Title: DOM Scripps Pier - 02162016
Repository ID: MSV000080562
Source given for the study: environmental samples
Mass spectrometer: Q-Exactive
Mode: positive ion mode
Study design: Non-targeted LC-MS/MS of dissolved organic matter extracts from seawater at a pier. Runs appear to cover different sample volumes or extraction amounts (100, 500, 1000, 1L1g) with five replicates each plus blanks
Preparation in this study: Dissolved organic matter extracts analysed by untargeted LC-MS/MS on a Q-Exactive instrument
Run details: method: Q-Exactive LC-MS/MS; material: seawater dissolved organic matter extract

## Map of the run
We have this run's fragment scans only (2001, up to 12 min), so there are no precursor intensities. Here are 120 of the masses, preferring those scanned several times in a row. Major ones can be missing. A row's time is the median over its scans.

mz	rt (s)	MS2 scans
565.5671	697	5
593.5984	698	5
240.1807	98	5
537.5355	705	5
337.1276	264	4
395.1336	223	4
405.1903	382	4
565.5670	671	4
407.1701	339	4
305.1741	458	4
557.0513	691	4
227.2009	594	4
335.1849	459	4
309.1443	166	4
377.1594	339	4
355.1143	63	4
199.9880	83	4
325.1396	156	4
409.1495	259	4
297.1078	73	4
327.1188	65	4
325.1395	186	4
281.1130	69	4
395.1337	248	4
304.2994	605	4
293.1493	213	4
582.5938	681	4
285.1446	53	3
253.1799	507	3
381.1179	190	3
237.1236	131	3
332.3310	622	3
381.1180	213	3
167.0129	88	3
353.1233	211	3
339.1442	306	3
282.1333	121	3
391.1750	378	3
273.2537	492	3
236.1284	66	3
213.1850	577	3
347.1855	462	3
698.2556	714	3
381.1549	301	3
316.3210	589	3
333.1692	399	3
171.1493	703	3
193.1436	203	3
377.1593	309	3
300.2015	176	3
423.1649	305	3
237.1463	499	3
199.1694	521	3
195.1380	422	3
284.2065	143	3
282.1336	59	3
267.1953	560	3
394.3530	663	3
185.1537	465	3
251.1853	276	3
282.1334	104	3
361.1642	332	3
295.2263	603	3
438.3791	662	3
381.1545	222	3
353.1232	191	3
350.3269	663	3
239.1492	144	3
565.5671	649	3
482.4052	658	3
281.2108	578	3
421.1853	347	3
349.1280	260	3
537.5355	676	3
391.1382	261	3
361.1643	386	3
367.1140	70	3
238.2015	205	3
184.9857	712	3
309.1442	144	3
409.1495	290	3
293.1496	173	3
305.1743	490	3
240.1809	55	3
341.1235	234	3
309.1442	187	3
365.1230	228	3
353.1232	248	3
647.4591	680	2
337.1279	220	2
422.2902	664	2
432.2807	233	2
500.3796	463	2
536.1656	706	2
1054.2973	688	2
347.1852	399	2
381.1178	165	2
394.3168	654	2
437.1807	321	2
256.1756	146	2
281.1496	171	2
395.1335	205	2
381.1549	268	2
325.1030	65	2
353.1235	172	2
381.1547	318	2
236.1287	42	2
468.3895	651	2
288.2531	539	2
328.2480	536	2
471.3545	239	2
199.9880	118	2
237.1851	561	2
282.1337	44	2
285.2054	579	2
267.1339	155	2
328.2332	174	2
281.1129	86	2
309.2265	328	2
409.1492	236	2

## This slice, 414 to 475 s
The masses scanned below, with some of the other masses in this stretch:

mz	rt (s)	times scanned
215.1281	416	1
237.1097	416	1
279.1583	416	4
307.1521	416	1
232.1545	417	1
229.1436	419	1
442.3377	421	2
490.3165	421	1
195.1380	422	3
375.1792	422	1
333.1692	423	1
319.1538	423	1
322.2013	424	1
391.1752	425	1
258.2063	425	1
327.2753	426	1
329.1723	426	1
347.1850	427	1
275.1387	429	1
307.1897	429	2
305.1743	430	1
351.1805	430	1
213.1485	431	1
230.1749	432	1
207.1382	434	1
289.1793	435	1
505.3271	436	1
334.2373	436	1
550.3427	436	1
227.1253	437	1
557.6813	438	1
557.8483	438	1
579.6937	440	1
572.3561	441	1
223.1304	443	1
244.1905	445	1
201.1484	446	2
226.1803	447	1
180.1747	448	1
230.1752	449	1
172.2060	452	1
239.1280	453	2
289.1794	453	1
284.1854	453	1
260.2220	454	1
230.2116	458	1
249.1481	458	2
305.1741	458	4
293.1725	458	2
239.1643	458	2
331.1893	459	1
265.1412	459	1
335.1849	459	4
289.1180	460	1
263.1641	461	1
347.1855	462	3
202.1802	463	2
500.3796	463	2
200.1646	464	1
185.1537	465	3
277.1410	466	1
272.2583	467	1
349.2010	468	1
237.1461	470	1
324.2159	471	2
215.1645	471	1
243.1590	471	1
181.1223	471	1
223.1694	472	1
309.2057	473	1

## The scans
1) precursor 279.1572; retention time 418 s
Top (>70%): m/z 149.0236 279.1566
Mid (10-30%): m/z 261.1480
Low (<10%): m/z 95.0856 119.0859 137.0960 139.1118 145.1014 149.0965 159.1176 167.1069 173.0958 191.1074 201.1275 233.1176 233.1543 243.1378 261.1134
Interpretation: Best ion formula, uncertain: C14H24NaO4+.

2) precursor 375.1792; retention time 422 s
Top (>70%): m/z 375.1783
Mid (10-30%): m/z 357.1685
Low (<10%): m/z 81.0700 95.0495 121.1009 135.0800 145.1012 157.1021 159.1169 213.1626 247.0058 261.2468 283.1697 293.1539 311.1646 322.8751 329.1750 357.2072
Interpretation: Mass differences fit H2O to 357.1685, CH2O2 to 329.1750, CH2O2 + H2O to 311.1646. Fragments with one fitting formula: 159.1169 C12H15+, 157.1021 C12H13+, 145.1012 C11H13+, 121.1009 C9H13+, 95.0495 C6H7O+, 81.0700 C6H9+.

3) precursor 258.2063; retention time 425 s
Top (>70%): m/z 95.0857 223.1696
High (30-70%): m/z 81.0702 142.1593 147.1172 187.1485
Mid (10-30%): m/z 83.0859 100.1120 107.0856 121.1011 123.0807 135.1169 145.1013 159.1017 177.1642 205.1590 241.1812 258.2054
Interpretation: Composition C14H28NO3+; not identified further.
Fragment ions:
- 81.0702 C6H9+
- 83.0859 C6H11+
- 95.0857 C7H11+
- 107.0856 C8H11+
- 121.1011 C9H13+
- 123.0807 C8H11O+
- 135.1169 C10H15+
- 145.1013 C11H13+
- 147.1172 C11H15+
- 159.1017 C8H15O3+
- 177.1642 C13H21+
- 187.1485 C14H19+
- 205.1590 C14H21O+
- 223.1696 C14H23O2+
- 241.1812 C14H25O3+
- 258.2054 precursor

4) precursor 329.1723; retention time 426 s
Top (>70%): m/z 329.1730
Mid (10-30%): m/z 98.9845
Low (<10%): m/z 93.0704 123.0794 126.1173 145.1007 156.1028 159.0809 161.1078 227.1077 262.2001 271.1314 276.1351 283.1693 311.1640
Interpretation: Fragments with one fitting formula: 161.1078 C10H13N2+, 156.1028 C8H14NO2+, 93.0704 C7H9+.

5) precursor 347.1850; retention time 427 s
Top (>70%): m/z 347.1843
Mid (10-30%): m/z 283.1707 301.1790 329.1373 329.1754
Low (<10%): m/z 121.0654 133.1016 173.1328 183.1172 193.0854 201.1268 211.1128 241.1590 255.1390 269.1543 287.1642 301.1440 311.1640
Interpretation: Composition C20H27O5+; not identified further.
Fragment ions:
- 121.0654 C8H9O+
- 133.1016 C10H13+
- 173.1328 C13H17+
- 183.1172 C14H15+
- 193.0854 C11H13O3+
- 201.1268 C14H17O+
- 211.1128 C15H15O+
- 241.1590 C17H21O+
- 255.1390 C17H19O2+
- 269.1543 C18H21O2+
- 283.1707 C19H23O2+
- 287.1642 C18H23O3+
- 301.1440 C18H21O4+
- 311.1640 C20H23O3+
- 329.1754 C20H25O4+
- 347.1843 precursor

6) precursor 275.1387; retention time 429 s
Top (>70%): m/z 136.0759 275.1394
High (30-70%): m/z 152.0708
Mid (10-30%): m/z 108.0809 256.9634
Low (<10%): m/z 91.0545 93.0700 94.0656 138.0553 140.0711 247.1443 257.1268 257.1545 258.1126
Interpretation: Composition C15H19N2O3+; not identified further.
Fragment ions:
- 91.0545 C7H7+
- 93.0700 C7H9+
- 108.0809 C7H10N+
- 136.0759 C8H10NO+
- 140.0711 C7H10NO2+
- 152.0708 C8H10NO2+
- 247.1443 C14H19N2O2+
- 258.1126 C15H16NO3+
- 275.1394 precursor

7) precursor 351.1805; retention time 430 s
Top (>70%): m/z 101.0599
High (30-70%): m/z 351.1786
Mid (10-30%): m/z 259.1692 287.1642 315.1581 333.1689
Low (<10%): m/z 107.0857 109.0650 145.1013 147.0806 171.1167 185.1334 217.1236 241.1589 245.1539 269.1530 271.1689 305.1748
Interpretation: Ion C19H27O6+, likely [M+H]+ of C19H26O6; structure open.
Fragment ions:
- 101.0599 C5H9O2+
- 107.0857 C8H11+
- 109.0650 C7H9O+
- 145.1013 C11H13+
- 147.0806 C10H11O+
- 171.1167 C13H15+
- 185.1334 C14H17+
- 217.1236 C14H17O2+
- 241.1589 C17H21O+
- 245.1539 C16H21O2+
- 259.1692 C17H23O2+
- 269.1530 C18H21O2+
- 271.1689 C18H23O2+
- 287.1642 C18H23O3+
- 305.1748 C18H25O4+
- 333.1689 C19H25O5+
- 351.1786 precursor

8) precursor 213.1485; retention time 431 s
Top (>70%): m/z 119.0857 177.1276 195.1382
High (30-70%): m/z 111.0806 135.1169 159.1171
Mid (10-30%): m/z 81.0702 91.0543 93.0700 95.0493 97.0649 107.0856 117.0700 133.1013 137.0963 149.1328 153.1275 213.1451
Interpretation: Composition C12H21O3+; not identified further.
Fragment ions:
- 81.0702 C6H9+
- 91.0543 C7H7+
- 93.0700 C7H9+
- 95.0493 C6H7O+
- 97.0649 C6H9O+
- 107.0856 C8H11+
- 111.0806 C7H11O+
- 117.0700 C9H9+
- 119.0857 C9H11+
- 133.1013 C10H13+
- 135.1169 C10H15+
- 137.0963 C9H13O+
- 149.1328 C11H17+
- 153.1275 C10H17O+
- 159.1171 C12H15+
- 177.1276 C12H17O+
- 195.1382 C12H19O2+

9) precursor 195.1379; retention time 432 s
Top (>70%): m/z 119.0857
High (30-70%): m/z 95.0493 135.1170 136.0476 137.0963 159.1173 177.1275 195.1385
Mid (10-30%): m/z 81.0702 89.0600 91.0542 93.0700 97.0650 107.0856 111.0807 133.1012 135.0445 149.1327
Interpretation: Composition C12H19O2+; not identified further.
Fragment ions:
- 81.0702 C6H9+
- 91.0542 C7H7+
- 93.0700 C7H9+
- 95.0493 C6H7O+
- 97.0650 C6H9O+
- 107.0856 C8H11+
- 111.0807 C7H11O+
- 119.0857 C9H11+
- 133.1012 C10H13+
- 135.1170 C10H15+
- 137.0963 C9H13O+
- 149.1327 C11H17+
- 159.1173 C12H15+
- 177.1275 C12H17O+
- 195.1385 precursor

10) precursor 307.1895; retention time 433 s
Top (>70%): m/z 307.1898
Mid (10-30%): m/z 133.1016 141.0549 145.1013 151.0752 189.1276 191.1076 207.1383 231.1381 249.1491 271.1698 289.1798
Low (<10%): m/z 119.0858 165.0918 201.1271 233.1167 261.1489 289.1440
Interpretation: Composition C18H27O4+; not identified further.
Fragment ions:
- 119.0858 C9H11+
- 133.1016 C10H13+
- 141.0549 C7H9O3+
- 145.1013 C11H13+
- 151.0752 C9H11O2+
- 165.0918 C10H13O2+
- 189.1276 C13H17O+
- 191.1076 C12H15O2+
- 201.1271 C14H17O+
- 207.1383 C13H19O2+
- 231.1381 C15H19O2+
- 233.1167 C14H17O3+
- 249.1491 C15H21O3+
- 261.1489 C16H21O3+
- 271.1698 C18H23O2+
- 289.1798 C18H25O3+
- 307.1898 precursor

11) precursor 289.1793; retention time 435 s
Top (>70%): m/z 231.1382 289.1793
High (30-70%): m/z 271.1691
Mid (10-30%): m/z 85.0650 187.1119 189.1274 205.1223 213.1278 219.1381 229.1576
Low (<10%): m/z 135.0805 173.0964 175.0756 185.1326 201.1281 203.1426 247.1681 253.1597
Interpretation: Composition C18H25O3+; not identified further.
Fragment ions:
- 85.0650 C5H9O+
- 135.0805 C9H11O+
- 173.0964 C12H13O+
- 175.0756 C11H11O2+
- 185.1326 C14H17+
- 187.1119 C13H15O+
- 189.1274 C13H17O+
- 201.1281 C14H17O+
- 203.1426 C14H19O+
- 205.1223 C13H17O2+
- 213.1278 C15H17O+
- 219.1381 C14H19O2+
- 231.1382 C15H19O2+
- 253.1597 C18H21O+
- 271.1691 C18H23O2+
- 289.1793 precursor

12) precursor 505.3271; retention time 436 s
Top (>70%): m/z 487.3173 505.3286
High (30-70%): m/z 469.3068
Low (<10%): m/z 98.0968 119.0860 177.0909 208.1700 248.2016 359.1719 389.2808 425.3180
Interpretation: Composition C28H45N2O6+; not identified further.
Fragment ions:
- 389.2808 C23H37N2O3+
- 425.3180 C27H41N2O2+
- 469.3068 C28H41N2O4+
- 487.3173 C28H43N2O5+
- 505.3286 precursor

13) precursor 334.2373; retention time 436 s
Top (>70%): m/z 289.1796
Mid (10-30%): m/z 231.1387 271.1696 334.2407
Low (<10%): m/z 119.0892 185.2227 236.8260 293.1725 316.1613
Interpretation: Composition C20H32NO3+; not identified further.
Fragment ions:
- 231.1387 C15H19O2+
- 271.1696 C18H23O2+
- 289.1796 C18H25O3+
- 334.2407 precursor

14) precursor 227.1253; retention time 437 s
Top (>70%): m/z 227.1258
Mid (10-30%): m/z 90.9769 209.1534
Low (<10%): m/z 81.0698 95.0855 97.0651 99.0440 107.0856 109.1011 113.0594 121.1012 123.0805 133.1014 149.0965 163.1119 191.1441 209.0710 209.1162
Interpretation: Best ion formula, uncertain: C10H20NaO4+. This spectrum alone may not be enough to confirm it.
Fragment ions:
- 81.0698 C6H9+
- 95.0855 C7H11+
- 97.0651 C6H9O+
- 99.0440 C5H7O2+
- 107.0856 C8H11+
- 109.1011 C8H13+
- 113.0594 C6H9O2+
- 121.1012 C9H13+
- 123.0805 C8H11O+
- 133.1014 C10H13+
- 149.0965 C10H13O+
- 227.1258 precursor

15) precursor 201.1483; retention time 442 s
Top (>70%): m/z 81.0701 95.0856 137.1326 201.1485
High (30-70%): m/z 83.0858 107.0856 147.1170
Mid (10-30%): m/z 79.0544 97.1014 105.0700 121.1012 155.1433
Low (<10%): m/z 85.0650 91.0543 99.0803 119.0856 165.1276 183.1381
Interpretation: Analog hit: Brassylic acid | O=C(O)CCCCCCCCCCCC(=O)O | [M+H-H2O]+ | delta -26.0157 | -C2H2. That gives C11H21O3+. Treat the relationship as a lead only.
Fragment ions:
- 79.0544 C6H7+
- 81.0701 C6H9+
- 83.0858 C6H11+
- 85.0650 C5H9O+
- 91.0543 C7H7+
- 95.0856 C7H11+
- 97.1014 C7H13+
- 99.0803 C6H11O+
- 105.0700 C8H9+
- 107.0856 C8H11+
- 119.0856 C9H11+
- 121.1012 C9H13+
- 137.1326 C10H17+
- 147.1170 C11H15+
- 155.1433 C10H19O+
- 165.1276 C11H17O+
- 183.1381 C11H19O2+
- 201.1485 precursor

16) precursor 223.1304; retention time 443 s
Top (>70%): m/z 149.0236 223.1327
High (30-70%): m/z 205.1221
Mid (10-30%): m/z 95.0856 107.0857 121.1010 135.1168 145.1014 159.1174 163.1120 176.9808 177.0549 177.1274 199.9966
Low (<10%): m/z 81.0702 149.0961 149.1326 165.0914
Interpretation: Fragments with one fitting formula: 95.0856 C7H11+, 81.0702 C6H9+.

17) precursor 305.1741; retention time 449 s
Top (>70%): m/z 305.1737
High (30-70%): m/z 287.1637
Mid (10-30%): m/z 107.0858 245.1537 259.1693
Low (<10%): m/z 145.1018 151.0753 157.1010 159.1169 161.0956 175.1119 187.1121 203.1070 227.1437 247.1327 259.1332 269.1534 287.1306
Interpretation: Level 3: related to the [M+H]+ ion of parthenolide, C=C1C(=O)OC2C1CCC(C)=CCCC1(C)OC21, with +C3H4O (+56.0262 Da). That gives C18H24O4 ([M+H]+). The link is tentative.
Fragment ions:
- 107.0858 C8H11+
- 145.1018 C11H13+
- 151.0753 C9H11O2+
- 157.1010 C12H13+
- 159.1169 C12H15+
- 161.0956 C11H13O+
- 175.1119 C12H15O+
- 187.1121 C13H15O+
- 203.1070 C13H15O2+
- 227.1437 C16H19O+
- 245.1537 C16H21O2+
- 247.1327 C15H19O3+
- 259.1332 C16H19O3+
- 259.1693 C17H23O2+
- 269.1534 C18H21O2+
- 287.1637 C18H23O3+
- 305.1737 precursor

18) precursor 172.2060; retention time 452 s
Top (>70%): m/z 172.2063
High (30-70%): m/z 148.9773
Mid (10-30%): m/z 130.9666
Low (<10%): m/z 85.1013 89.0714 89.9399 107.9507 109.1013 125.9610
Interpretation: Best ion formula, uncertain: C11H26N+.

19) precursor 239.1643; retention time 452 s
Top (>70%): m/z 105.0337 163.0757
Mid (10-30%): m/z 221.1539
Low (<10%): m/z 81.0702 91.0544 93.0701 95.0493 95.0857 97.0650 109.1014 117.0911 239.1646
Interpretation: Composition C14H23O3+; not identified further.
Fragment ions:
- 95.0493 C6H7O+
- 105.0337 C7H5O+
- 221.1539 C14H21O2+
- 239.1646 precursor

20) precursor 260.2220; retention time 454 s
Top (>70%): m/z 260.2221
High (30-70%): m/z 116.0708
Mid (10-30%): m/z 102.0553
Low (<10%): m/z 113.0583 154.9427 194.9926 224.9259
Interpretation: Ion C14H30NO3+, likely [M+H]+ of C14H29NO3; structure open.
Fragment ions:
- 102.0553 C4H8NO2+
- 116.0708 C5H10NO2+
- 260.2221 precursor

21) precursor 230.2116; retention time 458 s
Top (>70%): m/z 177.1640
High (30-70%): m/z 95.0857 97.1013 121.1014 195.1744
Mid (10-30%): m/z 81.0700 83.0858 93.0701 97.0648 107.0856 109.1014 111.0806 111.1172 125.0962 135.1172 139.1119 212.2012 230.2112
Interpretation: Composition C13H28NO2+; not identified further. Likely class: Fatty Acyls.
Fragment ions:
- 81.0700 C6H9+
- 83.0858 C6H11+
- 93.0701 C7H9+
- 95.0857 C7H11+
- 97.0648 C6H9O+
- 97.1013 C7H13+
- 107.0856 C8H11+
- 109.1014 C8H13+
- 111.0806 C7H11O+
- 111.1172 C8H15+
- 121.1014 C9H13+
- 125.0962 C8H13O+
- 135.1172 C10H15+
- 177.1640 C13H21+
- 195.1744 C13H23O+
- 212.2012 C13H26NO+
- 230.2112 precursor

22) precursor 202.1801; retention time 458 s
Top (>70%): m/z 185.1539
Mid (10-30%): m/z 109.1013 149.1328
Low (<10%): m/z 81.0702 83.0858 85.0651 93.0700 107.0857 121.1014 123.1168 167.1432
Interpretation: Composition C11H24NO2+; not identified further.
Fragment ions:
- 81.0702 C6H9+
- 85.0651 C5H9O+
- 93.0700 C7H9+
- 107.0857 C8H11+
- 109.1013 C8H13+
- 121.1014 C9H13+
- 149.1328 C11H17+
- 167.1432 C11H19O+
- 185.1539 C11H21O2+

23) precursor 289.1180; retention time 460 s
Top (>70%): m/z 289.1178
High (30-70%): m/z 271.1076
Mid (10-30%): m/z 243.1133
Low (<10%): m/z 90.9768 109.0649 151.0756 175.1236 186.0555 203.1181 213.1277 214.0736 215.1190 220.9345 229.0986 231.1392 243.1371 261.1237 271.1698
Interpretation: Ion C15H17N2O4+, likely [M+H]+ of C15H16N2O4; structure open.
Fragment ions:
- 109.0649 C7H9O+
- 151.0756 C9H11O2+
- 175.1236 C11H15N2+
- 186.0555 C11H8NO2+
- 203.1181 C12H15N2O+
- 215.1190 C13H15N2O+
- 243.1133 C14H15N2O2+
- 261.1237 C14H17N2O3+
- 271.1076 C15H15N2O3+
- 289.1178 precursor
Chance of each structure for C15H16N2O4 [M+H]+:
- Apaziquone, Cn1c(C=CCO)c(CO)c2c1C(=O)C=C(N1CC1)C2=O, p=0.38
- Cc1cc2c(n1C)CCCc1c-2[nH]c(=O)c(C(=O)O)c1O, p=0.03
- not listed, p=0.59

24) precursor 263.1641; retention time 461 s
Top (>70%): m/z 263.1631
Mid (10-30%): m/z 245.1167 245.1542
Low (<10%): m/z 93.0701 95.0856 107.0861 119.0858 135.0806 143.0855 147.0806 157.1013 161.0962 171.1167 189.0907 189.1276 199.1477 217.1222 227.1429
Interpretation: Composition C16H23O3+; not identified further.
Fragment ions:
- 93.0701 C7H9+
- 95.0856 C7H11+
- 107.0861 C8H11+
- 119.0858 C9H11+
- 135.0806 C9H11O+
- 143.0855 C11H11+
- 147.0806 C10H11O+
- 157.1013 C12H13+
- 161.0962 C11H13O+
- 171.1167 C13H15+
- 189.0907 C12H13O2+
- 189.1276 C13H17O+
- 199.1477 C15H19+
- 217.1222 C14H17O2+
- 227.1429 C16H19O+
- 245.1542 C16H21O2+
- 263.1631 precursor

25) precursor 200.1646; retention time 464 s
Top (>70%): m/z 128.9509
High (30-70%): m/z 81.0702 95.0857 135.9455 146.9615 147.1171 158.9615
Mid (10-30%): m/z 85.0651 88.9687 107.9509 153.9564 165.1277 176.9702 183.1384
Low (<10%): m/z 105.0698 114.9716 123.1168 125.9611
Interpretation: Composition C11H22NO2+; not identified further. Much of the strong signal is not assigned to this ion.

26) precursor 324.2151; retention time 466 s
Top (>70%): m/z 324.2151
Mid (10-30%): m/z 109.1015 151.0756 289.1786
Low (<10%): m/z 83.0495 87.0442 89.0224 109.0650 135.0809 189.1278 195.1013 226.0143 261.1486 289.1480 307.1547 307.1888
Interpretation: Best ion formula, uncertain: C16H31NNaO4+. Another ion of the same compound would help confirm this.
Fragment ions:
- 83.0495 C5H7O+
- 87.0442 C4H7O2+
- 109.0650 C7H9O+
- 109.1015 C8H13+
- 135.0809 C9H11O+
- 151.0756 C9H11O2+
- 189.1278 C13H17O+
- 307.1888 C16H28NaO4+
- 324.2151 precursor

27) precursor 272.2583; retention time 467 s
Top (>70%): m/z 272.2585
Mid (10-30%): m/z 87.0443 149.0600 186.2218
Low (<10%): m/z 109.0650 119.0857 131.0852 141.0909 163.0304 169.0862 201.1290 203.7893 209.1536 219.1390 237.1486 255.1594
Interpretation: Composition C16H34NO2+; not identified further.
Fragment ions:
- 87.0443 C4H7O2+
- 119.0857 C9H11+
- 186.2218 C12H28N+
- 272.2585 precursor
Chance of each structure for C16H34NO2 [M]+:
- 3-carboxypropyl-decyl-dimethylazanium, CCCCCCCCCC[N+](C)(C)CCCC(=O)O, p=0.39
- 2-acetyloxyethyl-decyl-dimethylazanium, CCCCCCCCCC[N+](C)(C)CCOC(C)=O, p=0.04
- not listed, p=0.57

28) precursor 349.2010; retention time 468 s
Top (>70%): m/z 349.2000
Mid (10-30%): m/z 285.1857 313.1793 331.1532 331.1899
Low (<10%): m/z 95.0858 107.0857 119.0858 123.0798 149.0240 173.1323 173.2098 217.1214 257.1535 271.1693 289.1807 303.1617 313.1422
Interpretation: Composition C20H29O5+; not identified further.
Fragment ions:
- 95.0858 C7H11+
- 107.0857 C8H11+
- 119.0858 C9H11+
- 123.0798 C8H11O+
- 149.0240 C8H5O3+
- 173.1323 C13H17+
- 257.1535 C17H21O2+
- 271.1693 C18H23O2+
- 285.1857 C19H25O2+
- 289.1807 C18H25O3+
- 313.1793 C20H25O3+
- 331.1899 C20H27O4+
- 349.2000 precursor

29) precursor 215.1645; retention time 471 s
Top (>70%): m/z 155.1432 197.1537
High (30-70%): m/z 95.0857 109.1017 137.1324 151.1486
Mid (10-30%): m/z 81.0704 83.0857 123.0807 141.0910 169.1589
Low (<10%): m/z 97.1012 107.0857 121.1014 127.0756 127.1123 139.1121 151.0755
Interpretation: Ion C12H23O3+, likely [M+H]+ of C12H22O3; structure open.
Fragment ions:
- 81.0704 C6H9+
- 83.0857 C6H11+
- 95.0857 C7H11+
- 97.1012 C7H13+
- 109.1017 C8H13+
- 121.1014 C9H13+
- 127.0756 C7H11O2+
- 127.1123 C8H15O+
- 137.1324 C10H17+
- 141.0910 C8H13O2+
- 151.1486 C11H19+
- 155.1432 C10H19O+
- 169.1589 C11H21O+
- 197.1537 C12H21O2+

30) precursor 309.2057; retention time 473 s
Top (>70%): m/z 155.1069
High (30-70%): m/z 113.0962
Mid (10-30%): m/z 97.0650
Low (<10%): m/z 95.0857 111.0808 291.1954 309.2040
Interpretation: Composition C18H29O4+; not identified further. Likely class: Organooxygen compounds.
Fragment ions:
- 95.0857 C7H11+
- 97.0650 C6H9O+
- 113.0962 C7H13O+
- 155.1069 C9H15O2+
- 309.2040 precursor

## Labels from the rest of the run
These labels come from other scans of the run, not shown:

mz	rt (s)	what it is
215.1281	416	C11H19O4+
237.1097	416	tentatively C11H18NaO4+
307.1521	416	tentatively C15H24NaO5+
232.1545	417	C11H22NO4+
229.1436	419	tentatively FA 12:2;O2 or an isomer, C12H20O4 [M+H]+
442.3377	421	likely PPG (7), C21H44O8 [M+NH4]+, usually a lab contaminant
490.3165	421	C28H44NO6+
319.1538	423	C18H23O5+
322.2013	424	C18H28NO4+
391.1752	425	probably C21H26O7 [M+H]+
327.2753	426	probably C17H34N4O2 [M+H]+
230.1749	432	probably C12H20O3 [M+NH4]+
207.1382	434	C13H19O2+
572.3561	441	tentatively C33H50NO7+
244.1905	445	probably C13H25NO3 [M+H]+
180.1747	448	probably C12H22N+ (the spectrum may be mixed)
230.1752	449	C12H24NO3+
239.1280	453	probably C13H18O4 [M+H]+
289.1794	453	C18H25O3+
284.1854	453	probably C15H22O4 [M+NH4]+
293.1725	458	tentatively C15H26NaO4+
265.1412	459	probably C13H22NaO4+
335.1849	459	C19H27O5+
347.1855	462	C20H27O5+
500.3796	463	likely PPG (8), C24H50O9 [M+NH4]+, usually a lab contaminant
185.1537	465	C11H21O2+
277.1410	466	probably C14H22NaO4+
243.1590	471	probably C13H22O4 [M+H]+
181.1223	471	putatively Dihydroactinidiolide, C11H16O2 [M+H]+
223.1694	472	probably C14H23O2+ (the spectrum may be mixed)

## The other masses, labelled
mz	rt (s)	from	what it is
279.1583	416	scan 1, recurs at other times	tentatively C14H24NaO4+ (perhaps background, or a peak's tail)
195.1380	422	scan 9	C12H19O2+
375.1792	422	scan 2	unknown
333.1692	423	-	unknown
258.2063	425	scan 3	C14H28NO3+
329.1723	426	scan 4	unknown
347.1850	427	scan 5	C20H27O5+
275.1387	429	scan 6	C15H19N2O3+
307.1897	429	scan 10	C18H27O4+
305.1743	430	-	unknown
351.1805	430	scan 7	probably C19H26O6 [M+H]+
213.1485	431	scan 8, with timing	probably [M+H]+ of the molecule that gives 230.1749 (C12H20O3)
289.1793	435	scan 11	C18H25O3+
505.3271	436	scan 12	C28H45N2O6+
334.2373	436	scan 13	C20H32NO3+
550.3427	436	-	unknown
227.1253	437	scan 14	tentatively C10H20NaO4+
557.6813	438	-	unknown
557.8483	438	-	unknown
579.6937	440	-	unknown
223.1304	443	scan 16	unknown
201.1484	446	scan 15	C11H21O3+
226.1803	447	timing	probably [M+H-H2O]+ of the molecule that gives 244.1905 (C13H25NO3)
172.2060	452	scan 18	tentatively C11H26N+
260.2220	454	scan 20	probably C14H29NO3 [M+H]+
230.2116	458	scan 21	C13H28NO2+
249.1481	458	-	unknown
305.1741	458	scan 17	probably C18H24O4 [M+H]+
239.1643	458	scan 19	C14H23O3+
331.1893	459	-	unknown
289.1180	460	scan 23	probably C15H16N2O4 [M+H]+
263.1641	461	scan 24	C16H23O3+
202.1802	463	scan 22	C11H24NO2+
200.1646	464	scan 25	probably C11H22NO2+ (the spectrum may be mixed)
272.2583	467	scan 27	C16H34NO2+
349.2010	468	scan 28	C20H29O5+
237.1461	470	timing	probably [M+Na]+ of the molecule that gives 215.1645 (C12H22O3)
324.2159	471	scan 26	tentatively C16H31NNaO4+
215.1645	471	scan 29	probably C12H22O3 [M+H]+
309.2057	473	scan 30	C18H29O4+

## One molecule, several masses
- At 432 s, 2 masses probably come from one molecule, C12H20O3: 230.1749 [M+NH4]+ and 213.1485 [M+H]+.
- At 445 s, 2 masses probably come from one molecule, C13H25NO3: 244.1905 [M+H]+ and 226.1803 [M+H-H2O]+.
- At 471 s, 2 masses probably come from one molecule, C12H22O3: 215.1645 [M+H]+ and 237.1461 [M+Na]+.